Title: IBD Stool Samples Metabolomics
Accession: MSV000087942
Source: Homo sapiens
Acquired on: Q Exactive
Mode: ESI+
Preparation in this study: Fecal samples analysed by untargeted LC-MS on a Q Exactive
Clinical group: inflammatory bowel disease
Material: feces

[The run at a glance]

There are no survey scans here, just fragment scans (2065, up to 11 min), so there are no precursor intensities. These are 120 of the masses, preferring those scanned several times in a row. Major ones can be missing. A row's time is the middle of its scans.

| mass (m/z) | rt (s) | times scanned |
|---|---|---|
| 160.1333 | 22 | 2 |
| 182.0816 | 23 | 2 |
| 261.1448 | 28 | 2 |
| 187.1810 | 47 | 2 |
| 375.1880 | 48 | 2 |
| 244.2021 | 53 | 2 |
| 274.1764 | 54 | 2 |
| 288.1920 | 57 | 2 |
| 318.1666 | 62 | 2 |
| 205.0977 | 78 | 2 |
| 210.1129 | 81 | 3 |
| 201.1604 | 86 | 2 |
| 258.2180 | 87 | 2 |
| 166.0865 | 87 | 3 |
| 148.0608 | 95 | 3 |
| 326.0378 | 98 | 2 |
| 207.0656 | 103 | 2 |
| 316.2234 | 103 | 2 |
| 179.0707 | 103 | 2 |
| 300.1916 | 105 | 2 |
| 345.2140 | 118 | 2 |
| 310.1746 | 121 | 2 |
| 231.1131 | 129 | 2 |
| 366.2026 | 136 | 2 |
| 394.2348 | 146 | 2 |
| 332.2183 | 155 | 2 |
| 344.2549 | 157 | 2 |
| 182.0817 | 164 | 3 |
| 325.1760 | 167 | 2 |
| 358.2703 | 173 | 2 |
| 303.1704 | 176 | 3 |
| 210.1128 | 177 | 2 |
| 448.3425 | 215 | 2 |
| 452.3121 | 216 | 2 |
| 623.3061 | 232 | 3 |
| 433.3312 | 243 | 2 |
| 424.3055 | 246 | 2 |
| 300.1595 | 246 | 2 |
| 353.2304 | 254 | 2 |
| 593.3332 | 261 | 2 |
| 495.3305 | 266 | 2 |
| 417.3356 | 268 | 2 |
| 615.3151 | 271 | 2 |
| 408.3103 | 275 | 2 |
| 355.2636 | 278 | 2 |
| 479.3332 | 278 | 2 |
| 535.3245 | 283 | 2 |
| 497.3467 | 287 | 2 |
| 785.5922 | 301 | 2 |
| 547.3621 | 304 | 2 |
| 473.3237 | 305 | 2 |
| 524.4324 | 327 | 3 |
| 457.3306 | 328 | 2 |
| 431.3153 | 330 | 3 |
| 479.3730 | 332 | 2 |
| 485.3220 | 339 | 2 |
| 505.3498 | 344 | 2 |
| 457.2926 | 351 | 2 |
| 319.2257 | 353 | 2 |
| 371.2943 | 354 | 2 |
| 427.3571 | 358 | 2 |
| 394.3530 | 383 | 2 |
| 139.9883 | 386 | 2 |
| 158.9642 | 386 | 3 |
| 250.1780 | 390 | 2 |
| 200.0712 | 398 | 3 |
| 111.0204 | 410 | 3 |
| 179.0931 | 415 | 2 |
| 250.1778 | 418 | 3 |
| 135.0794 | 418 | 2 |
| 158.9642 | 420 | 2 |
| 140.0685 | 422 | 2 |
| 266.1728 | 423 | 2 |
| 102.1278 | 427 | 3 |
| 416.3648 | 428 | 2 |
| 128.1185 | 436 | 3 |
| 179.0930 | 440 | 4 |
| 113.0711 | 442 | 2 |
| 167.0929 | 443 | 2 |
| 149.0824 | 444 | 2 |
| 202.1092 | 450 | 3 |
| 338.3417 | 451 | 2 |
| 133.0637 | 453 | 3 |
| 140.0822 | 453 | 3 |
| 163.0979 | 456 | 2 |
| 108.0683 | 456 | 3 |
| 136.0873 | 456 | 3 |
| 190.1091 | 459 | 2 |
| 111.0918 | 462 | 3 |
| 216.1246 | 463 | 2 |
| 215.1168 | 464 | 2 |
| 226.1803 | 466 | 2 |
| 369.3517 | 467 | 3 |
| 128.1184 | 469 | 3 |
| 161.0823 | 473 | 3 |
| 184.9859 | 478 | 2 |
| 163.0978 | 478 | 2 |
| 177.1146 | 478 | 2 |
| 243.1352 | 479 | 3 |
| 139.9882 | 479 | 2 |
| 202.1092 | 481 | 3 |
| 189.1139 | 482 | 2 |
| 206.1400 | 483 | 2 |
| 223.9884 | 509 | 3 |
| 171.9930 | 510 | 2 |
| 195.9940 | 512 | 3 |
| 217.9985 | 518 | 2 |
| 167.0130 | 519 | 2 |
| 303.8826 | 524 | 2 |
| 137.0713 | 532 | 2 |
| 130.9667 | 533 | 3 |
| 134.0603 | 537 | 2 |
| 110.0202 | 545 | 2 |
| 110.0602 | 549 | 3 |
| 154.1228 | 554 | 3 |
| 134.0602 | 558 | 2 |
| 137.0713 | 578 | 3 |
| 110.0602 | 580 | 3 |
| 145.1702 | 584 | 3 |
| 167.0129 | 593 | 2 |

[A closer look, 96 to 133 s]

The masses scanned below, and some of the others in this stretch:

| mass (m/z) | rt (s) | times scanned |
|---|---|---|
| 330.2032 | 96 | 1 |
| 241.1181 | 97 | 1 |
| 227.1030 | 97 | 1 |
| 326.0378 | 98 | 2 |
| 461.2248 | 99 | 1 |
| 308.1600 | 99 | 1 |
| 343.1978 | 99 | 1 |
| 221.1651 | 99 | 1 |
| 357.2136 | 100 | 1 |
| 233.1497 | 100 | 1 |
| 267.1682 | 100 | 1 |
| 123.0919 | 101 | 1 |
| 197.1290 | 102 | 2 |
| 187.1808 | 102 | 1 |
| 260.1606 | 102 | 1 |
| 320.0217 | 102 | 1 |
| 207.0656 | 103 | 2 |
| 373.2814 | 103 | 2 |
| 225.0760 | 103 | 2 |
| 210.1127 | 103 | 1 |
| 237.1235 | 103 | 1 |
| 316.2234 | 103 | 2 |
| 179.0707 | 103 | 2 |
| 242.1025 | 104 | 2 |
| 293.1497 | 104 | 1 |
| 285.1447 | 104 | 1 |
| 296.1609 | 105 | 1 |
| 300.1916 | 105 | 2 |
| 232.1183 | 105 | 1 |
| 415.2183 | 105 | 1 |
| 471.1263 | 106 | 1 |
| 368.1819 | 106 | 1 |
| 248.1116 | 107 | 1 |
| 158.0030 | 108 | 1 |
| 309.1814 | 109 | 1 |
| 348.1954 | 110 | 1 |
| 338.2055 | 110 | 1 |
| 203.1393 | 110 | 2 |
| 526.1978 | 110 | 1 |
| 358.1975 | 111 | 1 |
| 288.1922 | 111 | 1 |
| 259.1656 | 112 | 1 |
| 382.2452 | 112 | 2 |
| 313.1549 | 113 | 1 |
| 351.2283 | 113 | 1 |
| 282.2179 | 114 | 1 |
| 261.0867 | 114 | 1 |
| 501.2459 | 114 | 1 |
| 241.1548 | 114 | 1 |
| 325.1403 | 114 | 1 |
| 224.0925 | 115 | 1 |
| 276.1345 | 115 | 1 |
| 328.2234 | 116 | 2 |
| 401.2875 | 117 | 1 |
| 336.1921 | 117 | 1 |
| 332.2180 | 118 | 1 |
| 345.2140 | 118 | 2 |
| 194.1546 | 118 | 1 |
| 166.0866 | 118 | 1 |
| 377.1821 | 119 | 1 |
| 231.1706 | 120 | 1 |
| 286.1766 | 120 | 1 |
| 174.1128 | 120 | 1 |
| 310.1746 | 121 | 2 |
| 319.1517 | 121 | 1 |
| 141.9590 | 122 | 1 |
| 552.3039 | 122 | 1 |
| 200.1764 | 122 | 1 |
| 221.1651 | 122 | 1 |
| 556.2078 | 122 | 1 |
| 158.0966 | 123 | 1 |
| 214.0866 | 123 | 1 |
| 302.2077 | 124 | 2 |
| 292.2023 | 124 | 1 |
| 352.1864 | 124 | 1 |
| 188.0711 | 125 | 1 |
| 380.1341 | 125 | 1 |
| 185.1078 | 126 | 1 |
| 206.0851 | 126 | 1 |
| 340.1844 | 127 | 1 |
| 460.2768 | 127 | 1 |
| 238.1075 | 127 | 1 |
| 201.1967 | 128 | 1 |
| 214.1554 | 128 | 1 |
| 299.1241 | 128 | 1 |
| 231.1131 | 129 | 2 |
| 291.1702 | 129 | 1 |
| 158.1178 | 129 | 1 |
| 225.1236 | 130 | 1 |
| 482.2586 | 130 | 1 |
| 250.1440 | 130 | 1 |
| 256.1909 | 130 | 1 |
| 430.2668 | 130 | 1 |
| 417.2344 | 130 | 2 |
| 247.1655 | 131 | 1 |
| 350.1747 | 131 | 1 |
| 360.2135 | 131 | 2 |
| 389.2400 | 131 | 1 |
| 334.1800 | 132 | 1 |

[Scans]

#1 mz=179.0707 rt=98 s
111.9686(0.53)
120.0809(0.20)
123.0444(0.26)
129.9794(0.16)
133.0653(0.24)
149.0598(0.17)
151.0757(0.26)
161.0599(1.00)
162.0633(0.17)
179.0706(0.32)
Mass differences fit H2O to 161.0599, CO to 151.0757, CH2O to 149.0598, CH2O2 to 133.0653. Fragments with one fitting formula: 151.0757 C9H11O2+, 123.0444 C7H7O2+. No formula scored well. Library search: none.

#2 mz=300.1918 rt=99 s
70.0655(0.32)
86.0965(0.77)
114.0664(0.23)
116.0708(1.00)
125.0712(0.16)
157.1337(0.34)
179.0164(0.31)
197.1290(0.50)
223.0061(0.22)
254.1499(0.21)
C14H26N3O4+; most likely C14H25N3O4 as [M+H]+. No structure assigned. A better scan would help confirm this. Estimated probability 0.84.
Peaks:
- m/z 70.0655 C4H8N+
- m/z 86.0965 C5H12N+
- m/z 114.0664 C4H8N3O+
- m/z 116.0708 C5H10NO2+
- m/z 125.0712 C6H9N2O+
- m/z 157.1337 C8H17N2O+
- m/z 197.1290 C10H17N2O2+
- m/z 254.1499 C12H20N3O3+
Structure candidates for C14H25N3O4 [M+H]+, most likely first:
- Ala-Ile-Pro, CCC(C)C(NC(=O)C(C)N)C(=O)N1CCCC1C(=O)O, p=41%
- Ala-Leu-Pro, CC(C)CC(NC(=O)C(C)N)C(=O)N1CCCC1C(=O)O, p=3%
- Leu-Ala-Pro, CC(C)CC(N)C(=O)NC(C)C(=O)N1CCCC1C(=O)O, p=3%
- none of these, p=53%

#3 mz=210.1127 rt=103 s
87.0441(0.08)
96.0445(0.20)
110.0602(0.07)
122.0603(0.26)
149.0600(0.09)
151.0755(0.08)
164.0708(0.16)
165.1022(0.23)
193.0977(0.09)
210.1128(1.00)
C11H16NO3+; most likely C11H15NO3 as [M+H]+. No structure assigned. Estimated probability 0.82.
Peaks:
- m/z 87.0441 C4H7O2+
- m/z 96.0445 C5H6NO+
- m/z 110.0602 C6H8NO+
- m/z 122.0603 C7H8NO+
- m/z 149.0600 C9H9O2+
- m/z 151.0755 C9H11O2+
- m/z 164.0708 C9H10NO2+
- m/z 210.1128 C11H16NO3+ precursor

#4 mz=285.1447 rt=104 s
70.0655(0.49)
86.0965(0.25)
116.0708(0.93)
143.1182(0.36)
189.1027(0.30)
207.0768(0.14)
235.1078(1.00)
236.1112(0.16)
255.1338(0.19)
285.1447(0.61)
C13H21N2O5+; most likely C13H20N2O5 as [M+H]+. No structure assigned. Estimated probability 0.85.
Peaks:
- m/z 70.0655 C4H8N+
- m/z 86.0965 C5H12N+
- m/z 116.0708 C5H10NO2+
- m/z 143.1182 C7H15N2O+
- m/z 189.1027 C11H13N2O+
- m/z 207.0768 C10H11N2O3+
- m/z 235.1078 C12H15N2O3+
- m/z 255.1338 C12H19N2O4+
- m/z 285.1447 C13H21N2O5+ precursor

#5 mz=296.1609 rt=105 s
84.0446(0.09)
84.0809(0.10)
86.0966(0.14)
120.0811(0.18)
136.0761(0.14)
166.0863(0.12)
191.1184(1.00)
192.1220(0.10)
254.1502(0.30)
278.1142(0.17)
C14H22N3O4+; most likely C14H18N2O4 as [M+NH4]+. No structure assigned. Estimated probability 0.84.
Peaks:
- m/z 84.0446 C4H6NO+
- m/z 84.0809 C5H10N+
- m/z 86.0966 C5H12N+
- m/z 120.0811 C8H10N+
- m/z 136.0761 C8H10NO+
- m/z 166.0863 C9H12NO2+
- m/z 191.1184 C11H15N2O+
- m/z 254.1502 C12H20N3O3+
Structure candidates for C14H18N2O4 [M+NH4]+, most likely first:
- 2-(2-acetamidopropanoylamino)-3-phenylpropanoic acid, CC(=O)NC(C)C(=O)NC(Cc1ccccc1)C(=O)O, p=10%
- none of these, p=90%

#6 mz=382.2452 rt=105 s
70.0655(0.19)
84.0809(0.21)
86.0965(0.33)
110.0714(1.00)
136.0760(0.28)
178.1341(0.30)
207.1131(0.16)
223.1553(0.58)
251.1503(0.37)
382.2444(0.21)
Tentatively CCC(C)C(NC(=O)C(Cc1cnc[nH]1)NC(=O)C(N)CC(C)C)C(=O)O or a related isomer (C18H31N5O4, [M+H]+). Estimated probability 0.52.
Peaks:
- m/z 70.0655 C4H8N+
- m/z 84.0809 C5H10N+
- m/z 86.0965 C5H12N+
- m/z 110.0714 C5H8N3+
- m/z 136.0760 C8H10NO+
- m/z 178.1341 C10H16N3+
- m/z 207.1131 C11H15N2O2+
- m/z 223.1553 C11H19N4O+
- m/z 251.1503 C12H19N4O2+
- m/z 382.2444 C18H32N5O4+ precursor

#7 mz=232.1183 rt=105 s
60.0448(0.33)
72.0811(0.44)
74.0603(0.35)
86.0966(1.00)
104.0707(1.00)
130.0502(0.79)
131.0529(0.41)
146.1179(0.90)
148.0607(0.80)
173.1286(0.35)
C10H18NO5+; most likely C10H17NO5 as [M+H]+. No structure assigned. Estimated probability 0.97.
Peaks:
- m/z 60.0448 C2H6NO+
- m/z 72.0811 C4H10N+
- m/z 74.0603 C3H8NO+
- m/z 86.0966 C5H12N+
- m/z 104.0707 C4H10NO2+
- m/z 130.0502 C5H8NO3+
- m/z 146.1179 C7H16NO2+
- m/z 148.0607 C5H10NO4+
Structure candidates for C10H17NO5 [M+H]+, most likely first:
- CC(C)CC(=O)NC(CCC(=O)O)C(=O)O, p=13%
- none of these, p=87%

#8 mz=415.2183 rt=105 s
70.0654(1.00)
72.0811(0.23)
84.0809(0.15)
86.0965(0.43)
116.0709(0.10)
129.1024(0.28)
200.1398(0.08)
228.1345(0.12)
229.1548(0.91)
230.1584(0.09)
C18H31N4O7+; most likely C18H30N4O7 as [M+H]+. No structure assigned. Estimated probability 0.95.
Peaks:
- m/z 70.0654 C4H8N+
- m/z 72.0811 C4H10N+
- m/z 84.0809 C5H10N+
- m/z 86.0965 C5H12N+
- m/z 116.0709 C5H10NO2+
- m/z 129.1024 C6H13N2O+
- m/z 200.1398 C9H18N3O2+
- m/z 228.1345 C10H18N3O3+
- m/z 229.1548 C11H21N2O3+

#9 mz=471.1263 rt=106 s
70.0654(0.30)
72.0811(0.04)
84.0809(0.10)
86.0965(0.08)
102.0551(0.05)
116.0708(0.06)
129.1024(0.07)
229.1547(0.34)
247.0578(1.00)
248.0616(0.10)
Fragments with one fitting formula: 129.1024 C6H13N2O+, 116.0708 C5H10NO2+, 102.0551 C4H8NO2+, 86.0965 C5H12N+, 84.0809 C5H10N+, 70.0654 C4H8N+. Commonly read as 70.0654 (proline immonium), though other structures fit. No formula scored well. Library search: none.

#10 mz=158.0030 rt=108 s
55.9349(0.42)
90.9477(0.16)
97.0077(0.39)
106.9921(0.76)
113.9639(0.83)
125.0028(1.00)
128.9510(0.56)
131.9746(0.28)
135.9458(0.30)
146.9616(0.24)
Reads as inorganic or metal-containing ion. Estimated probability 0.80.

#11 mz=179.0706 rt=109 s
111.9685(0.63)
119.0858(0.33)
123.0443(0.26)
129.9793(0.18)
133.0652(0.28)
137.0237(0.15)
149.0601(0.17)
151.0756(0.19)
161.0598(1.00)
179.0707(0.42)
Mass differences fit H2O to 161.0598, CO to 151.0756, CH2O to 149.0601, CH2O2 to 133.0652. Fragments with one fitting formula: 123.0443 C7H7O2+, 119.0858 C9H11+. No formula scored well. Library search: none.

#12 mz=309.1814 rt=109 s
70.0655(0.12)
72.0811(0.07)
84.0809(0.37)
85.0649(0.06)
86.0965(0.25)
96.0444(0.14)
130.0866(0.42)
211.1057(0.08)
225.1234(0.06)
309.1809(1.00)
Ion formula probably C16H25N2O4+. Estimated probability 0.64.
Peaks:
- m/z 70.0655 C4H8N+
- m/z 72.0811 C4H10N+
- m/z 84.0809 C5H10N+
- m/z 85.0649 C5H9O+
- m/z 86.0965 C5H12N+
- m/z 96.0444 C5H6NO+
- m/z 130.0866 C6H12NO2+
- m/z 225.1234 C11H17N2O3+
- m/z 309.1809 C16H25N2O4+ precursor

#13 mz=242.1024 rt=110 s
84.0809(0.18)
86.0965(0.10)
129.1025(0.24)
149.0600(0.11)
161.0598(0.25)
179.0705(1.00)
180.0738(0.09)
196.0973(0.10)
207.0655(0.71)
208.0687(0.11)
The ion is C11H16NO5+. Estimated probability 1.00.
Peaks:
- m/z 149.0600 C9H9O2+
- m/z 161.0598 C10H9O2+
- m/z 179.0705 C10H11O3+
- m/z 196.0973 C10H14NO3+
- m/z 207.0655 C11H11O4+

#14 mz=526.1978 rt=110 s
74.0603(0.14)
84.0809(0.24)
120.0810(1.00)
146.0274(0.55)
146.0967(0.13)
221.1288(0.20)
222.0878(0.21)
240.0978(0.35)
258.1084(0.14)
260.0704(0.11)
Fragments with one fitting formula: 146.0967 C10H12N+, 120.0810 C8H10N+, 84.0809 C5H10N+, 74.0603 C3H8NO+. Commonly read as 120.0810 (phenylalanine immonium), 84.0809 (lysine or pipecolate immonium), though other structures fit. No formula scored well. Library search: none.

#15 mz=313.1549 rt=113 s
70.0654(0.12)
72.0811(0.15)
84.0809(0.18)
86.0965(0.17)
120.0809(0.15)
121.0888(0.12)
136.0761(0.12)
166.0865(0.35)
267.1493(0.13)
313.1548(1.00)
Tentatively Phe-Phe, NC(Cc1ccccc1)C(=O)NC(Cc1ccccc1)C(=O)O or a related isomer (C18H20N2O3, [M+H]+). Estimated probability 0.66.
Peaks:
- m/z 70.0654 C4H8N+
- m/z 72.0811 C4H10N+
- m/z 84.0809 C5H10N+
- m/z 86.0965 C5H12N+
- m/z 120.0809 C8H10N+
- m/z 121.0888 C8H11N+•
- m/z 136.0761 C8H10NO+
- m/z 166.0865 C9H12NO2+
- m/z 267.1493 C17H19N2O+
- m/z 313.1548 C18H21N2O3+ precursor

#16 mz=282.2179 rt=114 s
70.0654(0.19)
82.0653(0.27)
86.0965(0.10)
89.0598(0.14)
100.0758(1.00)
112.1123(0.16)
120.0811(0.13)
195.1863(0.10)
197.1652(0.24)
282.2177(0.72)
The ion is C15H28N3O2+. Estimated probability 0.93.
Peaks:
- m/z 70.0654 C4H8N+
- m/z 82.0653 C5H8N+
- m/z 86.0965 C5H12N+
- m/z 100.0758 C5H10NO+
- m/z 112.1123 C7H14N+
- m/z 120.0811 C8H10N+
- m/z 195.1863 C12H23N2+
- m/z 197.1652 C11H21N2O+
- m/z 282.2177 C15H28N3O2+ precursor

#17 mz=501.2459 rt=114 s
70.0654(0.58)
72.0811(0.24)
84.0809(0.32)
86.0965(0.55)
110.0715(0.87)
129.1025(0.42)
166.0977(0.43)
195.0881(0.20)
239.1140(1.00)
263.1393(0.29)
C24H33N6O6+; most likely C24H32N6O6 as [M+H]+. No structure assigned. Estimated probability 0.98. Class: Polypeptides.
Peaks:
- m/z 70.0654 C4H8N+
- m/z 72.0811 C4H10N+
- m/z 84.0809 C5H10N+
- m/z 86.0965 C5H12N+
- m/z 110.0715 C5H8N3+
- m/z 129.1025 C6H13N2O+
- m/z 166.0977 C8H12N3O+
- m/z 195.0881 C8H11N4O2+
- m/z 239.1140 C10H15N4O3+
- m/z 263.1393 C14H19N2O3+
Structure candidates for C24H32N6O6 [M+H]+, most likely first:
- CC(O)C(NC(=O)C(N)Cc1cnc[nH]1)C(=O)N1CCCC1C(=O)NC(Cc1ccccc1)C(=O)O (in silico), p=21%
- none of these, p=79%

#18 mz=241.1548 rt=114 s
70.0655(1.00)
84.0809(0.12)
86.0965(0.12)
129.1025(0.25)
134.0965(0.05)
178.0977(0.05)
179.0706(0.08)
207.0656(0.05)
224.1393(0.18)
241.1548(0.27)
C12H21N2O3+; most likely C12H20N2O3 as [M+H]+. No structure assigned. Estimated probability 0.71.
Peaks:
- m/z 70.0655 C4H8N+
- m/z 84.0809 C5H10N+
- m/z 86.0965 C5H12N+
- m/z 129.1025 C6H13N2O+
- m/z 134.0965 C9H12N+
- m/z 241.1548 C12H21N2O3+ precursor
Structure candidates for C12H20N2O3 [M+H]+, most likely first:
- O=C(NC1(C(=O)O)CCCCC1)C1CCCN1, p=15%
- 6-amino-2-[[(2E,4E)-hexa-2,4-dienoyl]amino]hexanoic acid, CC=CC=CC(=O)NC(CCCCN)C(=O)O, p=14%
- none of these, p=71%

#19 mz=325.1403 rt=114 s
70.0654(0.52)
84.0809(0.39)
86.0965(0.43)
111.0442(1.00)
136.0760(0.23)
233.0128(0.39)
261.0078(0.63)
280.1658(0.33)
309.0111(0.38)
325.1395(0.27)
Fragments with one fitting formula: 136.0760 C8H10NO+, 111.0442 C6H7O2+, 86.0965 C5H12N+, 84.0809 C5H10N+, 70.0654 C4H8N+. Commonly read as 136.0760 (tyrosine immonium), 86.0965 (leucine or isoleucine immonium), 84.0809 (lysine or pipecolate immonium), though other structures fit. No formula scored well. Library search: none.

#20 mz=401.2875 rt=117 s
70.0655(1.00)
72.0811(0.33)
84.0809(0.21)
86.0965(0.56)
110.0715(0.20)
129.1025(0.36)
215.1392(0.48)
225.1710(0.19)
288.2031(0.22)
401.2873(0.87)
[M+H]+ of C18H36N6O4: isoleucylleucylarginine, CCC(C)C(N)C(=O)NC(CC(C)C)C(=O)NC(CCCN=C(N)N)C(=O)O, or an isomer much like it. Estimated probability 0.92. Class: Polypeptides.
Peaks:
- m/z 70.0655 C4H8N+
- m/z 72.0811 C4H10N+
- m/z 84.0809 C5H10N+
- m/z 86.0965 C5H12N+
- m/z 110.0715 C5H8N3+
- m/z 129.1025 C6H13N2O+
- m/z 215.1392 C10H19N2O3+
- m/z 225.1710 C11H21N4O+
- m/z 288.2031 C12H26N5O3+
- m/z 401.2873 C18H37N6O4+ precursor

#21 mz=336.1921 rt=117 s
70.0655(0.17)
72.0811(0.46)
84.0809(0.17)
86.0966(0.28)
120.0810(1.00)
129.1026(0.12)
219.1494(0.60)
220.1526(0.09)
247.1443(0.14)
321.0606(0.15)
C17H26N3O4+; most likely C17H25N3O4 as [M+H]+. No structure assigned. Estimated probability 0.97.
Peaks:
- m/z 70.0655 C4H8N+
- m/z 72.0811 C4H10N+
- m/z 84.0809 C5H10N+
- m/z 86.0966 C5H12N+
- m/z 120.0810 C8H10N+
- m/z 129.1026 C6H13N2O+
- m/z 219.1494 C13H19N2O+
- m/z 247.1443 C14H19N2O2+
Structure candidates for C17H25N3O4 [M+H]+, most likely first:
- Phe-Val-Ala, CC(NC(=O)C(NC(=O)C(N)Cc1ccccc1)C(C)C)C(=O)O, p=45%
- Phe-Ala-Val, CC(NC(=O)C(N)Cc1ccccc1)C(=O)NC(C(=O)O)C(C)C, p=8%
- none of these, p=47%

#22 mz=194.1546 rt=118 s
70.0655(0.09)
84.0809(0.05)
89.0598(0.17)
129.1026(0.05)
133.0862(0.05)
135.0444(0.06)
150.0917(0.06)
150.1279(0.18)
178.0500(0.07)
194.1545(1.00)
Fragments with one fitting formula: 150.1279 C10H16N+, 150.0917 C9H12NO+, 84.0809 C5H10N+, 70.0655 C4H8N+. Commonly read as 84.0809 (lysine or pipecolate immonium), 70.0655 (proline immonium), though other structures fit. No formula scored well. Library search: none.

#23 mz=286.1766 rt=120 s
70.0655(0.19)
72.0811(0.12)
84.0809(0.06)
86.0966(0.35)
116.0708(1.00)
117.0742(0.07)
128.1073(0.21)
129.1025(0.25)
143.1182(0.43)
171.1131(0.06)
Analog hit: Leucylproline | CC(C)CC(N)C(=O)N1CCCC1C(=O)O | [M+H]+ | delta +57.0215 | +C2H3NO. Likely C13H23N3O4, observed as [M+H]+. The scaffold is a hypothesis.
Peaks:
- m/z 70.0655 C4H8N+
- m/z 72.0811 C4H10N+
- m/z 84.0809 C5H10N+
- m/z 86.0966 C5H12N+
- m/z 116.0708 C5H10NO2+
- m/z 129.1025 C6H13N2O+
- m/z 143.1182 C7H15N2O+

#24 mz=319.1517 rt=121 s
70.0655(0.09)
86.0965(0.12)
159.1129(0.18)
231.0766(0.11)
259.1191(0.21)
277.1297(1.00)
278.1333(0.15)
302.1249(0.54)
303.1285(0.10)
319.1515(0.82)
Ion formula probably C14H19N6O3+. Estimated probability 0.77.
Peaks:
- m/z 70.0655 C4H8N+
- m/z 86.0965 C5H12N+
- m/z 159.1129 C7H15N2O2+
- m/z 231.0766 C12H11N2O3+
- m/z 259.1191 C13H15N4O2+
- m/z 277.1297 C13H17N4O3+
- m/z 302.1249 C14H16N5O3+
- m/z 319.1515 C14H19N6O3+ precursor

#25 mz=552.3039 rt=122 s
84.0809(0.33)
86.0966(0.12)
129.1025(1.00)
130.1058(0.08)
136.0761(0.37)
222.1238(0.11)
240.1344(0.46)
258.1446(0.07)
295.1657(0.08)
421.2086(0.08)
C26H42N5O8+; most likely C26H41N5O8 as [M+H]+. No structure assigned. Estimated probability 0.96.
Peaks:
- m/z 84.0809 C5H10N+
- m/z 86.0966 C5H12N+
- m/z 129.1025 C6H13N2O+
- m/z 136.0761 C8H10NO+
- m/z 222.1238 C11H16N3O2+
- m/z 240.1344 C11H18N3O3+
- m/z 258.1446 C11H20N3O4+
- m/z 295.1657 C15H23N2O4+
- m/z 421.2086 C20H29N4O6+
Structure candidates for C26H41N5O8 [M+H]+, most likely first:
- CCC(C)C(NC(=O)C(Cc1ccc(O)cc1)NC(=O)C(CCCCN)NC(=O)C(N)CCC(=O)O)C(=O)O (in silico), p=6%
- CC(C)CC(NC(=O)C(Cc1ccc(O)cc1)NC(=O)C(CCCCN)NC(=O)C(N)CCC(=O)O)C(=O)O (in silico), p=5%
- none of these, p=89%

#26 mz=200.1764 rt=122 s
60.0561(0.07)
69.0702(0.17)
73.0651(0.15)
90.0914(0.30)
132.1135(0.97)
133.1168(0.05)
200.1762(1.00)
C10H22N3O+; most likely C10H21N3O as [M+H]+. No structure assigned. Estimated probability 0.98.
Peaks:
- m/z 69.0702 C5H9+
- m/z 73.0651 C4H9O+
- m/z 90.0914 C4H12NO+
- m/z 132.1135 C5H14N3O+
- m/z 200.1762 C10H22N3O+ precursor
Structure candidates for C10H21N3O [M+H]+, most likely first:
- CC(C)=CCNC(=N)NCCCCO (in silico), p=13%
- CC(C)=CCN(CCCCO)C(=N)N (in silico), p=3%
- none of these, p=84%

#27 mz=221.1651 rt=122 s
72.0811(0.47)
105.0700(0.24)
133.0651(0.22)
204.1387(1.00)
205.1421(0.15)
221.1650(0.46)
C13H21N2O+; most likely C13H20N2O as [M+H]+. No structure assigned. Estimated probability 0.99.
Peaks:
- m/z 72.0811 C4H10N+
- m/z 105.0700 C8H9+
- m/z 133.0651 C9H9O+
- m/z 204.1387 C13H18NO+
- m/z 221.1650 C13H21N2O+ precursor

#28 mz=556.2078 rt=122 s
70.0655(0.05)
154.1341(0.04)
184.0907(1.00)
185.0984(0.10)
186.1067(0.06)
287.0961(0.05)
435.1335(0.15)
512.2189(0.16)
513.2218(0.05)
Mass differences fit CO2 to 512.2189. Fragments with one fitting formula: 70.0655 C4H8N+. No formula scored well. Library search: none.

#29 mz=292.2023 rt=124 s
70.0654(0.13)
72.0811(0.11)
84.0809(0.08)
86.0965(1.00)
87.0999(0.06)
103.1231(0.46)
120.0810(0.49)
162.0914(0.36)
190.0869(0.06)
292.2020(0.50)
C16H26N3O2+; most likely C16H25N3O2 as [M+H]+. No structure assigned. Estimated probability 0.86.
Peaks:
- m/z 70.0654 C4H8N+
- m/z 72.0811 C4H10N+
- m/z 84.0809 C5H10N+
- m/z 86.0965 C5H12N+
- m/z 103.1231 C5H15N2+
- m/z 120.0810 C8H10N+
- m/z 162.0914 C10H12NO+
- m/z 190.0869 C11H12NO2+
- m/z 292.2020 C16H26N3O2+ precursor
Structure candidates for C16H25N3O2 [M+H]+, most likely first:
- CC(=O)NC(Cc1ccccc1)C(=O)NCCCCCN (in silico), p=22%
- none of these, p=78%

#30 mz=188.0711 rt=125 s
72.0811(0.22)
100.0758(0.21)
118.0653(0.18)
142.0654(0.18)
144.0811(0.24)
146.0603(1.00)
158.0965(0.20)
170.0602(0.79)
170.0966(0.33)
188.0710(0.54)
The ion is C11H10NO2+. Possibly formed in the source. Estimated probability 0.99.
Peaks:
- m/z 118.0653 C8H8N+
- m/z 142.0654 C10H8N+
- m/z 144.0811 C10H10N+
- m/z 146.0603 C9H8NO+
- m/z 170.0602 C11H8NO+
- m/z 188.0710 C11H10NO2+ precursor

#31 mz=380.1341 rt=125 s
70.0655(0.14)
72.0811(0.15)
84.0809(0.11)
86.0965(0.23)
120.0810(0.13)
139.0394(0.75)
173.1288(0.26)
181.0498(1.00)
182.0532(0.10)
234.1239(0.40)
The ion is C18H22NO8+. Estimated probability 0.94.
Peaks:
- m/z 139.0394 C7H7O3+
- m/z 181.0498 C9H9O4+

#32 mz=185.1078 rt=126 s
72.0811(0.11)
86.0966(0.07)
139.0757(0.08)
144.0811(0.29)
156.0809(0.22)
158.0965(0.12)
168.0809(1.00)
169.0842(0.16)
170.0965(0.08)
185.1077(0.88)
C12H13N2+; most likely C12H12N2 as [M+H]+. No structure assigned. Estimated probability 0.86.
Peaks:
- m/z 144.0811 C10H10N+
- m/z 156.0809 C11H10N+
- m/z 158.0965 C11H12N+
- m/z 168.0809 C12H10N+
- m/z 185.1077 C12H13N2+ precursor
Structure candidates for C12H12N2 [M+H]+, most likely first:
- 1-methylidene-2,3,4,9-tetrahydropyrido[3,4-b]indole, C=C1NCCc2c1[nH]c1ccccc21, p=21%
- none of these, p=79%

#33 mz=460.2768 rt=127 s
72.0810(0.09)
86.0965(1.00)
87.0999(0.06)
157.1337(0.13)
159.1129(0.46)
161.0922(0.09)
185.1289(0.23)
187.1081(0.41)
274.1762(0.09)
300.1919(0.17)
C20H38N5O7+; most likely C20H37N5O7 as [M+H]+. No structure assigned. Estimated probability 0.96.
Peaks:
- m/z 72.0810 C4H10N+
- m/z 86.0965 C5H12N+
- m/z 157.1337 C8H17N2O+
- m/z 159.1129 C7H15N2O2+
- m/z 161.0922 C6H13N2O3+
- m/z 185.1289 C9H17N2O2+
- m/z 187.1081 C8H15N2O3+
- m/z 274.1762 C12H24N3O4+
- m/z 300.1919 C14H26N3O4+
Structure candidates for C20H37N5O7 [M+H]+, most likely first:
- CCC(C)C(NC(=O)C(NC(=O)C(N)CO)C(C)C)C(=O)NC(C)C(=O)NC(C)C(=O)O (in silico), p=11%
- none of these, p=89%

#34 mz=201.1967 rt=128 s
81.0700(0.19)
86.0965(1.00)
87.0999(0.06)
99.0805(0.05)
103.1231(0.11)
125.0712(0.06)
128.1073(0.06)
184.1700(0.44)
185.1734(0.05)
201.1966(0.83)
C11H24N2O, [M+H]+, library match (level 2). SMILES CCCCCC(=O)NCCCCCN.
Peaks:
- m/z 81.0700 C6H9+
- m/z 86.0965 C5H12N+
- m/z 99.0805 C6H11O+
- m/z 103.1231 C5H15N2+
- m/z 128.1073 C7H14NO+
- m/z 184.1700 C11H22NO+
- m/z 201.1966 C11H25N2O+ precursor

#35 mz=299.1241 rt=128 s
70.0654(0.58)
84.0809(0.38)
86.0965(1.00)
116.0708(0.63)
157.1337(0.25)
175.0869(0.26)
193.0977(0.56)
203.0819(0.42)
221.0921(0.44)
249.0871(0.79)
Best formula C13H18N2O6 as [M+H]+; not identified further.
Peaks:
- m/z 70.0654 C4H8N+
- m/z 84.0809 C5H10N+
- m/z 86.0965 C5H12N+
- m/z 116.0708 C5H10NO2+
- m/z 175.0869 C10H11N2O+
- m/z 193.0977 C10H13N2O2+
- m/z 203.0819 C11H11N2O2+
- m/z 221.0921 C11H13N2O3+
- m/z 249.0871 C12H13N2O4+

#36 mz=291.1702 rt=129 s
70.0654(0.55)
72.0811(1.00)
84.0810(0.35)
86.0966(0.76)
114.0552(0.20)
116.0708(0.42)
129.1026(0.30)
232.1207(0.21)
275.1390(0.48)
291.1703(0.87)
C16H23N2O3+; most likely C16H23N2O3 as [M]+. No structure assigned. Estimated probability 0.77.
Peaks:
- m/z 70.0654 C4H8N+
- m/z 72.0811 C4H10N+
- m/z 84.0810 C5H10N+
- m/z 86.0966 C5H12N+
- m/z 114.0552 C5H8NO2+
- m/z 116.0708 C5H10NO2+
- m/z 129.1026 C6H13N2O+
- m/z 232.1207 C13H16N2O2+•
- m/z 275.1390 C15H19N2O3+
- m/z 291.1703 C16H23N2O3+ precursor
Structure candidates for C16H23N2O3 [M]+, most likely first:
- O=C(O)C1CCCN1C(=O)CCCCC[n+]1ccccc1 (in silico), p=22%
- none of these, p=78%

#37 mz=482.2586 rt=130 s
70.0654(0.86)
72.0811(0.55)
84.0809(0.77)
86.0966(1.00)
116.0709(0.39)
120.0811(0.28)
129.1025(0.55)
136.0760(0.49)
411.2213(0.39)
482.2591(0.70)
Comes out with scan 33, and the two masses fit one molecule, C20H37N5O7, as [M+H]+ there and [M+Na]+ here. That would make the ion C20H37N5NaO7+.
Peaks:
- m/z 70.0654 C4H8N+
- m/z 72.0811 C4H10N+
- m/z 84.0809 C5H10N+
- m/z 86.0966 C5H12N+
- m/z 116.0709 C5H10NO2+
- m/z 120.0811 C8H10N+
- m/z 129.1025 C6H13N2O+
- m/z 136.0760 C8H10NO+
- m/z 411.2213 C17H32N4NaO6+
- m/z 482.2591 C20H37N5NaO7+ precursor

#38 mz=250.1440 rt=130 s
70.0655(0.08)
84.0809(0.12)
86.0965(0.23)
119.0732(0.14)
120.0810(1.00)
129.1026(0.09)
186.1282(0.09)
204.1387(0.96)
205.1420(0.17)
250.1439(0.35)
The ion is C14H20NO3+. Estimated probability 1.00. Class: Carboxylic acids and derivatives.
Peaks:
- m/z 70.0655 C4H8N+
- m/z 84.0809 C5H10N+
- m/z 86.0965 C5H12N+
- m/z 119.0732 C8H9N+•
- m/z 120.0810 C8H10N+
- m/z 186.1282 C13H16N+
- m/z 204.1387 C13H18NO+
- m/z 250.1439 C14H20NO3+ precursor

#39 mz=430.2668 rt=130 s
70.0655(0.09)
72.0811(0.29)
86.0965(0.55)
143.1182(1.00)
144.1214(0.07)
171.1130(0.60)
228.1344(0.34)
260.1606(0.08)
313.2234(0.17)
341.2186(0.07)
C19H36N5O6+; most likely C19H35N5O6 as [M+H]+. No structure assigned. Estimated probability 0.97.
Peaks:
- m/z 70.0655 C4H8N+
- m/z 72.0811 C4H10N+
- m/z 86.0965 C5H12N+
- m/z 143.1182 C7H15N2O+
- m/z 171.1130 C8H15N2O2+
- m/z 228.1344 C10H18N3O3+
- m/z 260.1606 C11H22N3O4+
- m/z 313.2234 C15H29N4O3+
- m/z 341.2186 C16H29N4O4+

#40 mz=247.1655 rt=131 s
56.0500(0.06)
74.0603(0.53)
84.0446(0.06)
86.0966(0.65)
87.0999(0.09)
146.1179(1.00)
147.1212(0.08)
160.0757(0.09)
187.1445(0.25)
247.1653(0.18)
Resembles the [M+H]+ spectrum of Thr-Ile (CCC(C)C(NC(=O)C(N)C(C)O)C(=O)O, m/z 233.1496); the precursor differs by +CH2. Likely C11H22N2O4, observed as [M+H]+. Probably one more CH2 (methylated form or homolog); the site is not known. The link is tentative.
Peaks:
- m/z 56.0500 C3H6N+
- m/z 74.0603 C3H8NO+
- m/z 84.0446 C4H6NO+
- m/z 86.0966 C5H12N+
- m/z 146.1179 C7H16NO2+
- m/z 187.1445 C9H19N2O2+
- m/z 247.1653 C11H23N2O4+ precursor

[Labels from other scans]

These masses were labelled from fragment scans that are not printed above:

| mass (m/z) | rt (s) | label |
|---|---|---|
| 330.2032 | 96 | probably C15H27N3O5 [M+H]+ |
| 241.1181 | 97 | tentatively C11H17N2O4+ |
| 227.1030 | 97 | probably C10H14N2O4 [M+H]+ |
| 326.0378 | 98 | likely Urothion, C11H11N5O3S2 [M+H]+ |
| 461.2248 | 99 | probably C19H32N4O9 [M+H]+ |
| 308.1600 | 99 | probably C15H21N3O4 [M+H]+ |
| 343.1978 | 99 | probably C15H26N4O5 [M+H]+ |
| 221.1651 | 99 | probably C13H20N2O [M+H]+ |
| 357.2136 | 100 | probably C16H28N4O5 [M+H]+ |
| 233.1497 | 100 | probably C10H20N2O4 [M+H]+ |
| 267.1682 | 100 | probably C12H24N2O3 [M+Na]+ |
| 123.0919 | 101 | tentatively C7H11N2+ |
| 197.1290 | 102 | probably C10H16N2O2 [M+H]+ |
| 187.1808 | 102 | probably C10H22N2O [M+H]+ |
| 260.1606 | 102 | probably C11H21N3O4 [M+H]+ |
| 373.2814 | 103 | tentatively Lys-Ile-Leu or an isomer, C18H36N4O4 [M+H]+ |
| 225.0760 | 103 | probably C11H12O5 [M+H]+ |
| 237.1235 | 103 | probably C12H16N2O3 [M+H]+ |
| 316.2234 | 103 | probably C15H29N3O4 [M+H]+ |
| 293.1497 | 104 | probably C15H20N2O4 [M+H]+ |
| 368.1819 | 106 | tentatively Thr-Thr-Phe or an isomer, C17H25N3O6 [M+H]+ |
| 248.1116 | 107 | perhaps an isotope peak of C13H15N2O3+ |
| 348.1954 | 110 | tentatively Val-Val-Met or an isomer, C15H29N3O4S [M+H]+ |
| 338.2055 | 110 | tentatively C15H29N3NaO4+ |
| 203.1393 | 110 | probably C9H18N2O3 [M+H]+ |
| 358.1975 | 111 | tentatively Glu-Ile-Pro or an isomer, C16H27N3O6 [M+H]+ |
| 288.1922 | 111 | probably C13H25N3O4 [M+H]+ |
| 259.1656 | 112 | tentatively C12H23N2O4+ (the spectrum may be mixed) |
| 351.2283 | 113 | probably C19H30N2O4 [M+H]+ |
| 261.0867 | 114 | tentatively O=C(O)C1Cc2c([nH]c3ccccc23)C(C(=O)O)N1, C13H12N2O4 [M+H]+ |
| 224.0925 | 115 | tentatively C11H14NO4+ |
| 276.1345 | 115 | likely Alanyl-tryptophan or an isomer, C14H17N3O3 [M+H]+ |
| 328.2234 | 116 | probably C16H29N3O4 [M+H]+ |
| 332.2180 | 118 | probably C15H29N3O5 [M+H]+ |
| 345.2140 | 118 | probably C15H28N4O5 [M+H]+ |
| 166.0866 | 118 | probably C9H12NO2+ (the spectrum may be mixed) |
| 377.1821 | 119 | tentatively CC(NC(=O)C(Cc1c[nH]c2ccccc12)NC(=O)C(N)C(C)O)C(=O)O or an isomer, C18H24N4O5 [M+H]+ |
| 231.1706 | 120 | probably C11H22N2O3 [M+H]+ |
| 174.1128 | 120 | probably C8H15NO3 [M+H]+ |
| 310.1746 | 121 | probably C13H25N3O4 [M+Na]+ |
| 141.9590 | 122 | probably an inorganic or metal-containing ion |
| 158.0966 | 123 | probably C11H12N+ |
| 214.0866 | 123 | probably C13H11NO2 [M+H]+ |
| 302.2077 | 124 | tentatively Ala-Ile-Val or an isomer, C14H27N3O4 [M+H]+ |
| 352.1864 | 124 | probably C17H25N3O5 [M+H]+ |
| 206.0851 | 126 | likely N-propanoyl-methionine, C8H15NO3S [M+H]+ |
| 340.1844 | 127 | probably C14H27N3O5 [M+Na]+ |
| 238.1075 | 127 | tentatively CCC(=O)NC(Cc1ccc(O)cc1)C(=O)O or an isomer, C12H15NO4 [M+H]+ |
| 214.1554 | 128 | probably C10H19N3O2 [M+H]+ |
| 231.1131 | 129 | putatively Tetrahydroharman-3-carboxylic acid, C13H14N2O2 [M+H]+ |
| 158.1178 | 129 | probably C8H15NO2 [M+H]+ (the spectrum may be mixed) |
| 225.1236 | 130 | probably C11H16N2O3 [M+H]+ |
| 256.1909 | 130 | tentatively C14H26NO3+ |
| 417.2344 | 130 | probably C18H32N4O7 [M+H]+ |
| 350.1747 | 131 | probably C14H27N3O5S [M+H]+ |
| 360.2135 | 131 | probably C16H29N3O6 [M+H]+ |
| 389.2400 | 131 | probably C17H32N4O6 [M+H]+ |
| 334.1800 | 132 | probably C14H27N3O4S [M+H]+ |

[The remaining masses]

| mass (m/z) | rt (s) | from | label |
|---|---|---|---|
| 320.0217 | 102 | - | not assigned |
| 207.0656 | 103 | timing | probably [M+H-H2O]+ of the molecule that gives 225.0760 (C11H12O5) |
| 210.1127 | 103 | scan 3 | probably C11H15NO3 [M+H]+ |
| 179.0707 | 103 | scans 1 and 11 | not assigned |
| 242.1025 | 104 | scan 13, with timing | probably [M+NH4]+ of the molecule that gives 225.0760 (C11H12O5) |
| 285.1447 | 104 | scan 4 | probably C13H20N2O5 [M+H]+ |
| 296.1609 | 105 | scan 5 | probably C14H18N2O4 [M+NH4]+ |
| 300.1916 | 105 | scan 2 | probably C14H25N3O4 [M+H]+ |
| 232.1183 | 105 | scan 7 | probably C10H17NO5 [M+H]+ |
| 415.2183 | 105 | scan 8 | probably C18H30N4O7 [M+H]+ |
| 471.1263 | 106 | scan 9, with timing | probably [2M+Na]+ of the molecule that gives 225.0760 (C11H12O5) |
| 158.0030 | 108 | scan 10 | probably an inorganic or metal-containing ion |
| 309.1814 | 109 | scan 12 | tentatively C16H25N2O4+ |
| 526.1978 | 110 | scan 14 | not assigned |
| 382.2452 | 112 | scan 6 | tentatively CCC(C)C(NC(=O)C(Cc1cnc[nH]1)NC(=O)C(N)CC(C)C)C(=O)O or an isomer, C18H31N5O4 [M+H]+ |
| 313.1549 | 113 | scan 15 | tentatively Phe-Phe or an isomer, C18H20N2O3 [M+H]+ |
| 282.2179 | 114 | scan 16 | C15H28N3O2+ |
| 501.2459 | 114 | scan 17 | probably C24H32N6O6 [M+H]+ |
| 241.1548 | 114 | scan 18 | probably C12H20N2O3 [M+H]+ |
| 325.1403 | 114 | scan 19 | not assigned |
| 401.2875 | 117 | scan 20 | isoleucylleucylarginine or an isomer, C18H36N6O4 [M+H]+ |
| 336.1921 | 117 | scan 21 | probably C17H25N3O4 [M+H]+ |
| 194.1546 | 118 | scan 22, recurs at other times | not assigned (perhaps background, or a peak's tail) |
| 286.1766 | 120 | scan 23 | probably C13H23N3O4 [M+H]+ |
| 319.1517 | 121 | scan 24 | tentatively C14H19N6O3+ |
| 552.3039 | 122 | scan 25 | probably C26H41N5O8 [M+H]+ |
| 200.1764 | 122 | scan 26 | probably C10H21N3O [M+H]+ |
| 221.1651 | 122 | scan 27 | probably C13H20N2O [M+H]+ |
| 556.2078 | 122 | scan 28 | not assigned |
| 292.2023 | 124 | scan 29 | probably C16H25N3O2 [M+H]+ |
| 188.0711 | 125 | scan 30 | C11H10NO2+ |
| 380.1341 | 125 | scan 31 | C18H22NO8+ |
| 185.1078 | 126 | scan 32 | probably C12H12N2 [M+H]+ |
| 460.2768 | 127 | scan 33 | probably C20H37N5O7 [M+H]+ |
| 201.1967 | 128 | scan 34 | putatively CCCCCC(=O)NCCCCCN, C11H24N2O [M+H]+ |
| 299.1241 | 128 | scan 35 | probably C13H18N2O6 [M+H]+ |
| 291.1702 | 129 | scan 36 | probably C16H23N2O3 [M]+ |
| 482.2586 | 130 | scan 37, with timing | probably [M+Na]+ of the molecule that gives 460.2768 (C20H37N5O7) |
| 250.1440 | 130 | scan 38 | C14H20NO3+ |
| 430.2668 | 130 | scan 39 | probably C19H35N5O6 [M+H]+ |
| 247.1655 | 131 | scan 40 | probably C11H22N2O4 [M+H]+ |

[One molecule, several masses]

- At 103 s, 4 masses probably come from one molecule, C11H12O5: 225.0760 [M+H]+, 242.1025 [M+NH4]+, 207.0656 [M+H-H2O]+ and 471.1263 [2M+Na]+.
- At 127 s, 2 masses probably come from one molecule, C20H37N5O7: 460.2768 [M+H]+ and 482.2586 [M+Na]+.